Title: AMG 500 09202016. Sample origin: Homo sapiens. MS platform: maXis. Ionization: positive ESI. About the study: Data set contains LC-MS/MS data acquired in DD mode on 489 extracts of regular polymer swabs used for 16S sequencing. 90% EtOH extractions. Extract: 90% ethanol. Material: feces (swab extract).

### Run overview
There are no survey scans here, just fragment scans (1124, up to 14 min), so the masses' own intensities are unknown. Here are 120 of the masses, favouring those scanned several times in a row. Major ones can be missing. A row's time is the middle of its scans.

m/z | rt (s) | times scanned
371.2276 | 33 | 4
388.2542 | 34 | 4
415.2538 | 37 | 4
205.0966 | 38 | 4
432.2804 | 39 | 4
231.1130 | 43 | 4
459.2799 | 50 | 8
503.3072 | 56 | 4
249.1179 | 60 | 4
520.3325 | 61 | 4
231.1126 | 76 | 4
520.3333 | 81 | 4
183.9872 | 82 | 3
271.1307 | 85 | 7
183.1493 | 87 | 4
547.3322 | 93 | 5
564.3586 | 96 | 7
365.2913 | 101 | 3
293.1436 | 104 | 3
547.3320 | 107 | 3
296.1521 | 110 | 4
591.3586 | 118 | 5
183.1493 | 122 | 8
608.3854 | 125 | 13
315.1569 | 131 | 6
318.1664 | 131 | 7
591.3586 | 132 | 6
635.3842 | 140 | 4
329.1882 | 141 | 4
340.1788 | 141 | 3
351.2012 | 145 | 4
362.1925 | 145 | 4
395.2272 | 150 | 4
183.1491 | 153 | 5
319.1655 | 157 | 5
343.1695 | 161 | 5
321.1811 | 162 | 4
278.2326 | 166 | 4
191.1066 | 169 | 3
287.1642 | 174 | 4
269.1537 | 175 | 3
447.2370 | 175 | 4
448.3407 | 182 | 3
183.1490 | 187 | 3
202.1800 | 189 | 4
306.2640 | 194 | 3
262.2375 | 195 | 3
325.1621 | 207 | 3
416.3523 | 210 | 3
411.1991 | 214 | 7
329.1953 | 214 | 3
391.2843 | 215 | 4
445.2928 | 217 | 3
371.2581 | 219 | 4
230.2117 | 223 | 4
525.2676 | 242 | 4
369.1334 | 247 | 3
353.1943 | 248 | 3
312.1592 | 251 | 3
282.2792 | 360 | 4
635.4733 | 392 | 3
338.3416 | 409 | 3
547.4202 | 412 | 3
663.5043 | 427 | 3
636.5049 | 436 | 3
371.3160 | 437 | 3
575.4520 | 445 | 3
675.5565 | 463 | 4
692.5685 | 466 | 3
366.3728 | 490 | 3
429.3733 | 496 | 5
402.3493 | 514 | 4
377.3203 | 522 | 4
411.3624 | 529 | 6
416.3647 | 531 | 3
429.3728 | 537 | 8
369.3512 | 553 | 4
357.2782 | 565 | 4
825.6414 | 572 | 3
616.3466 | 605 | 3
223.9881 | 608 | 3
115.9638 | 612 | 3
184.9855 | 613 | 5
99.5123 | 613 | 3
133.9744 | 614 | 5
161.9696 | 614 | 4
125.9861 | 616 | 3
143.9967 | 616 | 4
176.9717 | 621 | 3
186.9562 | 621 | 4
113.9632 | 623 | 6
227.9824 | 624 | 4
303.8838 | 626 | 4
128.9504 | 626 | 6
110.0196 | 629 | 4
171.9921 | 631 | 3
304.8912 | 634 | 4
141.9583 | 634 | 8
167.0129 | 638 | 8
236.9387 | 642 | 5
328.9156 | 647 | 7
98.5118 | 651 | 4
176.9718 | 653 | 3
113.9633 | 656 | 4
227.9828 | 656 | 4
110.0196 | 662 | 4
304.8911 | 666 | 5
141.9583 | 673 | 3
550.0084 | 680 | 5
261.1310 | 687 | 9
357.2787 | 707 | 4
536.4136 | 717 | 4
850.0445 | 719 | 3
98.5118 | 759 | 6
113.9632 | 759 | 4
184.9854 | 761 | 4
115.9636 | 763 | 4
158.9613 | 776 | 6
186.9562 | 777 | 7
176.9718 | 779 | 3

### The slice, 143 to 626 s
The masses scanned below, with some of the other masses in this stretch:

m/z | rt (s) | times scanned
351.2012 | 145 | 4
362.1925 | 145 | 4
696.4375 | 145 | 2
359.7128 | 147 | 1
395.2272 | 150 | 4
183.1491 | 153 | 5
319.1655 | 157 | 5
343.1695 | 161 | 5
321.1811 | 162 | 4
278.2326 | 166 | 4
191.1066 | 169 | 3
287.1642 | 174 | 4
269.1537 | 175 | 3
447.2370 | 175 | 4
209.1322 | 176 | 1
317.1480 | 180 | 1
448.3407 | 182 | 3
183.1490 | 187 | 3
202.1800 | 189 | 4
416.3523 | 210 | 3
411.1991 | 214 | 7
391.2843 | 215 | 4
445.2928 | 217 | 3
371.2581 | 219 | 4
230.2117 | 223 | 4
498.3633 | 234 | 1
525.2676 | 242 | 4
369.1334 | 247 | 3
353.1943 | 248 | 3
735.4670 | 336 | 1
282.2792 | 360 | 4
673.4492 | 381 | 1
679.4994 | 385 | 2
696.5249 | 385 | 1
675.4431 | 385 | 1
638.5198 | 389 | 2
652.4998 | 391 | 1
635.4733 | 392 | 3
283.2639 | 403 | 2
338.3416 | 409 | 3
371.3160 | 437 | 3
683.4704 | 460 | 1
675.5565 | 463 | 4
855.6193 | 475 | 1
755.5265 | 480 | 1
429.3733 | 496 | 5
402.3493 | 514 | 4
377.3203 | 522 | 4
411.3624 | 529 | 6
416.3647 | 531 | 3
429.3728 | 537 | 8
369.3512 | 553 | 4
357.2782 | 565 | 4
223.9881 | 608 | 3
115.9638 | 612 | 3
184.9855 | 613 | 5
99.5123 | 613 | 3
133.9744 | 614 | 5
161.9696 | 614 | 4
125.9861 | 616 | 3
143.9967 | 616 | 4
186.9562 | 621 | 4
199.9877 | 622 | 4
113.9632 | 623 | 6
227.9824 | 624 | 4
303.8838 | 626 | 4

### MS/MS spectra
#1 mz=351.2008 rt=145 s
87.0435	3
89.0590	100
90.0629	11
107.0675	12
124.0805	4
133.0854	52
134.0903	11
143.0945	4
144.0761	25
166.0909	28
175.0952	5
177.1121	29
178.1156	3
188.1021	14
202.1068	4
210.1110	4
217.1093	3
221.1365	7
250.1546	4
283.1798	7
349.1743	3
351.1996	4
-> Best ion formula, uncertain: C16H31O8+. This scan alone may not settle the call.
Candidates for C16H30O8 [M+H]+, with the chance of each:
OCCOCCOCCOCC#CCOCCOCCOCCO: 0.06
C#COCCOCCOCCOCCOCCOCCOCCO: 0.04
other: 0.90
Assigned peaks:
89.0590 C4H9O2+
133.0854 C6H13O3+
175.0952 C8H15O4+
177.1121 C8H17O4+
221.1365 C10H21O5+
351.1996 C16H31O8+ precursor

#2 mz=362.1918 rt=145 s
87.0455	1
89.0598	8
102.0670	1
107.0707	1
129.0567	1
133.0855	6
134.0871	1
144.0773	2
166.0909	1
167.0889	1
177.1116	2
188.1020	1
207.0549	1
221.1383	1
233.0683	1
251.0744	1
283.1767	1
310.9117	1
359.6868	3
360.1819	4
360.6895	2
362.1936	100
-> Low-mass fragments fit 107.0707 C4H11O3+, 89.0598 C4H9O2+. Formula: undetermined. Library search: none.

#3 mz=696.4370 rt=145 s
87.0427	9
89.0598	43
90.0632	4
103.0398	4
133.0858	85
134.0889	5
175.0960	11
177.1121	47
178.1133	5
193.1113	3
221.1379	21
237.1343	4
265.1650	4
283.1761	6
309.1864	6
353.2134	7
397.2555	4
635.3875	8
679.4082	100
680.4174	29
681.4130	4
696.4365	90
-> Likely HO-PEG15-OH, OCCOCCOCCOCCOCCOCCOCCOCCOCCOCCOCCOCCOCCOCCOCCO (C30H62O16, [M+NH4]+). Class: Organooxygen compounds.
Candidates for C30H62O16 [M+NH4]+, with the chance of each:
HO-PEG15-OH, OCCOCCOCCOCCOCCOCCOCCOCCOCCOCCOCCOCCOCCOCCOCCO: 0.75
other: 0.25
Assigned peaks:
87.0427 C4H7O2+
89.0598 C4H9O2+ (piece *CCOCCO)
133.0858 C6H13O3+ (piece *CCOCCOCCO)
175.0960 C8H15O4+
177.1121 C8H17O4+ (piece *CCOCCOCCOCCO)
221.1379 C10H21O5+ (piece *CCOCCOCCOCCOCCO)
283.1761 C12H27O7+ (piece *OCCOCCOCCOCCOCCOCCO)
635.3875 C28H59O15+ (piece *OCCOCCOCCOCCOCCOCCOCCOCCOCCOCCOCCOCCOCCOCCO)
679.4082 C30H63O16+
696.4365 C30H66NO16+ precursor

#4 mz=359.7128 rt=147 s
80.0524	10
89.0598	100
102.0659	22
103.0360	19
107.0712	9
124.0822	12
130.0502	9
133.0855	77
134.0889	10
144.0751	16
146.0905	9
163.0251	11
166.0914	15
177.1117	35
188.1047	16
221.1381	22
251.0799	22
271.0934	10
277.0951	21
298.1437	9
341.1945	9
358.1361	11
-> Low-mass fragments fit 130.0502 C5H8NO3+, 89.0598 C4H9O2+. Formula: undetermined. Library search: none.

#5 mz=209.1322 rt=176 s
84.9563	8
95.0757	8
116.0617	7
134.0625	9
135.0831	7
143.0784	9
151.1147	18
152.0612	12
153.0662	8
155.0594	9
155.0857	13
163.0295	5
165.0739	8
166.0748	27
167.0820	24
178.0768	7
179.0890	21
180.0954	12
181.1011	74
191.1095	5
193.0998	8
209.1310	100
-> Best ion formula, uncertain: C16H17+.

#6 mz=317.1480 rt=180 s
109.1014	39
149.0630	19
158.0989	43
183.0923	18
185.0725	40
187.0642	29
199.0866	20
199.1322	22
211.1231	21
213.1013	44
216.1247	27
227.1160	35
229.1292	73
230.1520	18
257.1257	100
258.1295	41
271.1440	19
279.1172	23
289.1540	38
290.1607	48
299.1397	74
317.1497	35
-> Best ion formula, uncertain: C17H21N2O4+. This scan alone may not settle the call.

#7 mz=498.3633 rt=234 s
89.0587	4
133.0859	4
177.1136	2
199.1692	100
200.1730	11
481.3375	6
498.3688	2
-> Likely CCCCCCCCCC(=O)OCCOCCOCCOCCOCCOCCOCCO (C24H48O9, [M+NH4]+). Class: Fatty Acyls.
Candidates for C24H48O9 [M+NH4]+, with the chance of each:
CCCCCCCCCC(=O)OCCOCCOCCOCCOCCOCCOCCO: 0.72
other: 0.28
Assigned peaks:
89.0587 C4H9O2+ (piece *CCOCCO)
133.0859 C6H13O3+ (piece *CCOCCOCCO)
199.1692 C12H23O2+ (piece *CCOC(=O)CCCCCCCCC)
481.3375 C24H49O9+

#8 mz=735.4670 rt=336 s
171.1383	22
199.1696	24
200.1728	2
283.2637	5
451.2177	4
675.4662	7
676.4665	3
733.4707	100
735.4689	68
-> Best ion formula, uncertain: C36H72KO12+. Another ion of the same compound would help confirm this.

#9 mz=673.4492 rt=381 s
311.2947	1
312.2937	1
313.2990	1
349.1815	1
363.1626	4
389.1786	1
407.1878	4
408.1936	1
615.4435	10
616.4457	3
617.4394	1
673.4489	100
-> [M+Na]+ of C34H66O11; a weak lead is CCCCCCCCCCCCCCCCCC(=O)OCCOCCOCCOCCOCCOCCOCCOCC(=O)O or something close to it. This scan alone may not settle the call.
Assigned peaks:
311.2947 C20H39O2+
349.1815 C14H30NaO8+
389.1786 C16H30NaO9+
673.4489 C34H66NaO11+ precursor

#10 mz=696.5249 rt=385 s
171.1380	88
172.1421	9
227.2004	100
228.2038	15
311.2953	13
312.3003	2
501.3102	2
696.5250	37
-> [M+NH4]+ of C36H70O11; a weak lead is CCCCCCCCCCCC(=O)OCCOCCOCCOCCOCCOCCOCCOCCOC(=O)CCCCCCC or something close to it. Class: Fatty Acyls.
Assigned peaks:
171.1380 C10H19O2+
227.2004 C14H27O2+
311.2953 C20H39O2+
696.5250 C36H74NO11+ precursor

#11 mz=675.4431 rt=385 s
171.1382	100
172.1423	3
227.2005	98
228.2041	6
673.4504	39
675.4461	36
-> Likely formula C34H68O10 ([M+K]+, ion C34H68KO10+). Another ion of the same compound would help confirm this.
Assigned peaks:
171.1382 C10H19O2+
227.2005 C14H27O2+
675.4461 C34H68KO10+ precursor

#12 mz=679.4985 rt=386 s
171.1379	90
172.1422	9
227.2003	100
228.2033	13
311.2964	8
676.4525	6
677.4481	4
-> Appears at about the same time as scan 10, and the two masses fit one molecule, C36H70O11, as [M+NH4]+ there and [M+H]+ here. Likely CCCCCCCCCCCC(=O)OCCOCCOCCOCCOCCOCCOCCOCCOC(=O)CCCCCCC or a close isomer (C36H70O11, [M+H]+).
Assigned peaks:
171.1379 C10H19O2+
227.2003 C14H27O2+

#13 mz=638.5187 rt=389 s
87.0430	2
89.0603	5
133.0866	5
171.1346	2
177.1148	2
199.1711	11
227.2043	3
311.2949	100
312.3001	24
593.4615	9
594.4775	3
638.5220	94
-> Likely CCCCCCCCCCCCCCCCCC(=O)OCCOCCOCCOCCOCCOCCOCCOCC or a close isomer (C34H68O9, [M+NH4]+). Class: Fatty Acyls.
Assigned peaks:
311.2949 C20H39O2+
593.4615 C32H65O9+
638.5220 C34H72NO9+ precursor

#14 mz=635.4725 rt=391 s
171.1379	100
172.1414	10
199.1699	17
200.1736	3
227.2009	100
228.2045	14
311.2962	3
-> [M+H]+ of C34H66O10; a weak lead is CCCCCCCCCCCC(=O)OCCOCCOCCOCCOCCOCCOCCOC(=O)CCCCCCC or something close to it.
Assigned peaks:
171.1379 C10H19O2+
199.1699 C12H23O2+
227.2009 C14H27O2+

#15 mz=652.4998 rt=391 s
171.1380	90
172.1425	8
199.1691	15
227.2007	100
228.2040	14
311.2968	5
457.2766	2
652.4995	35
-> Elutes with scan 14, and together they fit one molecule, C34H66O10, as [M+H]+ there and [M+NH4]+ here. [M+NH4]+ of C34H66O10; a weak lead is CCCCCCCCCCCC(=O)OCCOCCOCCOCCOCCOCCOCCOC(=O)CCCCCCC or something close to it. Class: Fatty Acyls.
Assigned peaks:
171.1380 C10H19O2+
199.1691 C12H23O2+
227.2007 C14H27O2+
652.4995 C34H70NO10+ precursor

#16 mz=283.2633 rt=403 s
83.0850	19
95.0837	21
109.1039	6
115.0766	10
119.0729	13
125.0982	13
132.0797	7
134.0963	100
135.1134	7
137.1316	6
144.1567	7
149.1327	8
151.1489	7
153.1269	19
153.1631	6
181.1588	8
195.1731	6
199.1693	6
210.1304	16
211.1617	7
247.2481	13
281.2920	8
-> Best ion formula, uncertain: C18H35O2+.

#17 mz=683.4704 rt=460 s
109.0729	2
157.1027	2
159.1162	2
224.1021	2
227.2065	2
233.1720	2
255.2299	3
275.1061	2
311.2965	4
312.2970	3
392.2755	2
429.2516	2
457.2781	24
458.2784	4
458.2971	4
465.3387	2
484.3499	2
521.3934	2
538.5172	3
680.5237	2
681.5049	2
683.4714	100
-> Best ion formula, uncertain: C36H68NaO10+. Another ion of the same compound would help confirm this.
Assigned peaks:
159.1162 C12H15+
255.2299 C16H31O2+
465.3387 C24H49O8+
683.4714 C36H68NaO10+ precursor

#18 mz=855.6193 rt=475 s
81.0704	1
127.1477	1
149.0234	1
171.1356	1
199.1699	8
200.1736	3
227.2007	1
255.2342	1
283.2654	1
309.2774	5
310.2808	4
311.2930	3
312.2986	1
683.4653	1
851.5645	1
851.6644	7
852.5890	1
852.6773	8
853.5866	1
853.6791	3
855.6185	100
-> Low-mass fragments fit 127.1477 C9H19+, 81.0704 C6H9+. Formula: undetermined. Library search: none.

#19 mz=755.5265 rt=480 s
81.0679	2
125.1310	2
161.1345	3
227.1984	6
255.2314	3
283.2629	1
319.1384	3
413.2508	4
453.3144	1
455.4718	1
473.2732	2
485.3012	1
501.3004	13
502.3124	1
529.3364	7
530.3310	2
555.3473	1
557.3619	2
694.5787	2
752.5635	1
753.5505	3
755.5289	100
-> Low-mass fragments fit 125.1310 C9H17+. Formula: undetermined. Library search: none.

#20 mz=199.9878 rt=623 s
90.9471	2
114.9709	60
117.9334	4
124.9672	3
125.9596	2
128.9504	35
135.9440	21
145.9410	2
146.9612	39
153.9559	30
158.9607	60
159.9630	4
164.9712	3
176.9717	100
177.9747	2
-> Reads as inorganic or metal-containing ion.

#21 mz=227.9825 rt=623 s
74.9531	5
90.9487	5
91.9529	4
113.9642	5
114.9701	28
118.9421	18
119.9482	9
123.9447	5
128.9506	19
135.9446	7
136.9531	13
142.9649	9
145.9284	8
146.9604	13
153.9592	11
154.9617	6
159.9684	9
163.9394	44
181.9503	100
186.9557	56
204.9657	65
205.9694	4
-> Reads as inorganic or metal-containing ion.

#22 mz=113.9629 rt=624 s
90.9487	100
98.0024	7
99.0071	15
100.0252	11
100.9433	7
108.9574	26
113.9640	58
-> Reads as inorganic or metal-containing ion.

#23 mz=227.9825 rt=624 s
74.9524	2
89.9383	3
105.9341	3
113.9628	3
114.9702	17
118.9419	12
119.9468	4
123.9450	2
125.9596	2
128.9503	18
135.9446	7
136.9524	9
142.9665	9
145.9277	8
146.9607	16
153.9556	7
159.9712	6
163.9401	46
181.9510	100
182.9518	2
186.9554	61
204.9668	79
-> Reads as inorganic or metal-containing ion.

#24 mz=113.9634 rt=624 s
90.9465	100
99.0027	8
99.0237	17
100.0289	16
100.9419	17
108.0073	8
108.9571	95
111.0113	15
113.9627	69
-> Reads as inorganic or metal-containing ion.

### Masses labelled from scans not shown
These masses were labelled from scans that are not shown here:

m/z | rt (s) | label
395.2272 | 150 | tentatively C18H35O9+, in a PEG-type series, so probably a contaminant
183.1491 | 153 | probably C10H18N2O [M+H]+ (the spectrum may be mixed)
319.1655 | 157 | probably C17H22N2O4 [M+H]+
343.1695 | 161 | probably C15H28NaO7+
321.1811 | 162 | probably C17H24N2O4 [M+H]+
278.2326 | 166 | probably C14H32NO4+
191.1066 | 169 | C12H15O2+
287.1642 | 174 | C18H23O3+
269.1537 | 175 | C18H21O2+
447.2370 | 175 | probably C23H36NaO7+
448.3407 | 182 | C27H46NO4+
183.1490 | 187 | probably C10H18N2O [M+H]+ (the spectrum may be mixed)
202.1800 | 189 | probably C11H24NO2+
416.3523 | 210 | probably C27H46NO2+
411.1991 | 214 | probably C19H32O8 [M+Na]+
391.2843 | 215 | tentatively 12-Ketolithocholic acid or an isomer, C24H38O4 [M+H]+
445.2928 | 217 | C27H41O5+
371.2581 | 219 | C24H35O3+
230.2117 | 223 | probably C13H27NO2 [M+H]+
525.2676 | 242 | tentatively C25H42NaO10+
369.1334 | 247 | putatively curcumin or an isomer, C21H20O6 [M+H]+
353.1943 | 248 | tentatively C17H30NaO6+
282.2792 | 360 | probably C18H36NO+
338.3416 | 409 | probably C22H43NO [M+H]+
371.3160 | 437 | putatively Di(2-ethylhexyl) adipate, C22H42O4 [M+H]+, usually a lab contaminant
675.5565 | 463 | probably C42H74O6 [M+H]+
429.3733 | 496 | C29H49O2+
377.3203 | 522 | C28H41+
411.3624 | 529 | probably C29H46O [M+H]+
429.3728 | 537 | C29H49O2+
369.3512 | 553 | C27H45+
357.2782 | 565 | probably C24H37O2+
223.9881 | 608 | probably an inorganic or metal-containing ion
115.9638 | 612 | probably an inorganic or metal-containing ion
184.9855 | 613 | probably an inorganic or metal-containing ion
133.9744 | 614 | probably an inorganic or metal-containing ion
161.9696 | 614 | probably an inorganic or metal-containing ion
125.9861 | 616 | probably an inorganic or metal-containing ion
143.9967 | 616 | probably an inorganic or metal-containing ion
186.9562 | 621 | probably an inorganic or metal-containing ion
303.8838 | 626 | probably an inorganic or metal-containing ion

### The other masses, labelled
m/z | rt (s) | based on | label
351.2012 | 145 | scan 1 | tentatively C16H31O8+, in a PEG-type series, so probably a contaminant
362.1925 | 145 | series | probably an ethoxylated polymer, one of a series with steps of C2H4O
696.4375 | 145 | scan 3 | likely HO-PEG15-OH, C30H62O16 [M+NH4]+, usually a lab contaminant
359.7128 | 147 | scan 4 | no label
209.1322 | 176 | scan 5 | tentatively C16H17+
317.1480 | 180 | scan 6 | tentatively C17H21N2O4+
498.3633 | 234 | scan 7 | likely CCCCCCCCCC(=O)OCCOCCOCCOCCOCCOCCOCCO, C24H48O9 [M+NH4]+, usually a lab contaminant
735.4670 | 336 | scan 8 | tentatively C36H72KO12+
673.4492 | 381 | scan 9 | tentatively CCCCCCCCCCCCCCCCCC(=O)OCCOCCOCCOCCOCCOCCOCCOCC(=O)O or an isomer, C34H66O11 [M+Na]+, usually a lab contaminant
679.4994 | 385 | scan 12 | likely CCCCCCCCCCCC(=O)OCCOCCOCCOCCOCCOCCOCCOCCOC(=O)CCCCCCC or an isomer, C36H70O11 [M+H]+, usually a lab contaminant
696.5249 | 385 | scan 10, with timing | probably [M+NH4]+ of the molecule that gives 679.4994 (C36H70O11), usually a lab contaminant
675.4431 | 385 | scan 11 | probably C34H68O10 [M+K]+
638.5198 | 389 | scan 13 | likely CCCCCCCCCCCCCCCCCC(=O)OCCOCCOCCOCCOCCOCCOCCOCC or an isomer, C34H68O9 [M+NH4]+, usually a lab contaminant
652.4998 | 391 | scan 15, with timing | probably [M+NH4]+ of the molecule that gives 635.4733 (C34H66O10), usually a lab contaminant
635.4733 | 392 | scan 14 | tentatively CCCCCCCCCCCC(=O)OCCOCCOCCOCCOCCOCCOCCOC(=O)CCCCCCC or an isomer, C34H66O10 [M+H]+, usually a lab contaminant
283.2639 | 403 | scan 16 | tentatively C18H35O2+
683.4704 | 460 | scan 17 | tentatively C36H68NaO10+
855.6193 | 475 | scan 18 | no label
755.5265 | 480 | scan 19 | no label
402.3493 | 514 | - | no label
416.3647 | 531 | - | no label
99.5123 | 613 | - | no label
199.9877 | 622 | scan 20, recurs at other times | probably an inorganic or metal-containing ion (perhaps background, or a peak's tail)
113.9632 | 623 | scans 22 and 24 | probably an inorganic or metal-containing ion
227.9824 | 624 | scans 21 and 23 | probably an inorganic or metal-containing ion

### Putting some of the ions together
- At 385 s, 2 masses probably come from one molecule, likely CCCCCCCCCCCC(=O)OCCOCCOCCOCCOCCOCCOCCOCCOC(=O)CCCCCCC or an isomer (C36H70O11), usually a lab contaminant: 679.4994 [M+H]+ and 696.5249 [M+NH4]+.
- At 392 s, 2 masses probably come from one molecule, tentatively CCCCCCCCCCCC(=O)OCCOCCOCCOCCOCCOCCOCCOC(=O)CCCCCCC or an isomer (C34H66O10), usually a lab contaminant: 635.4733 [M+H]+ and 652.4998 [M+NH4]+.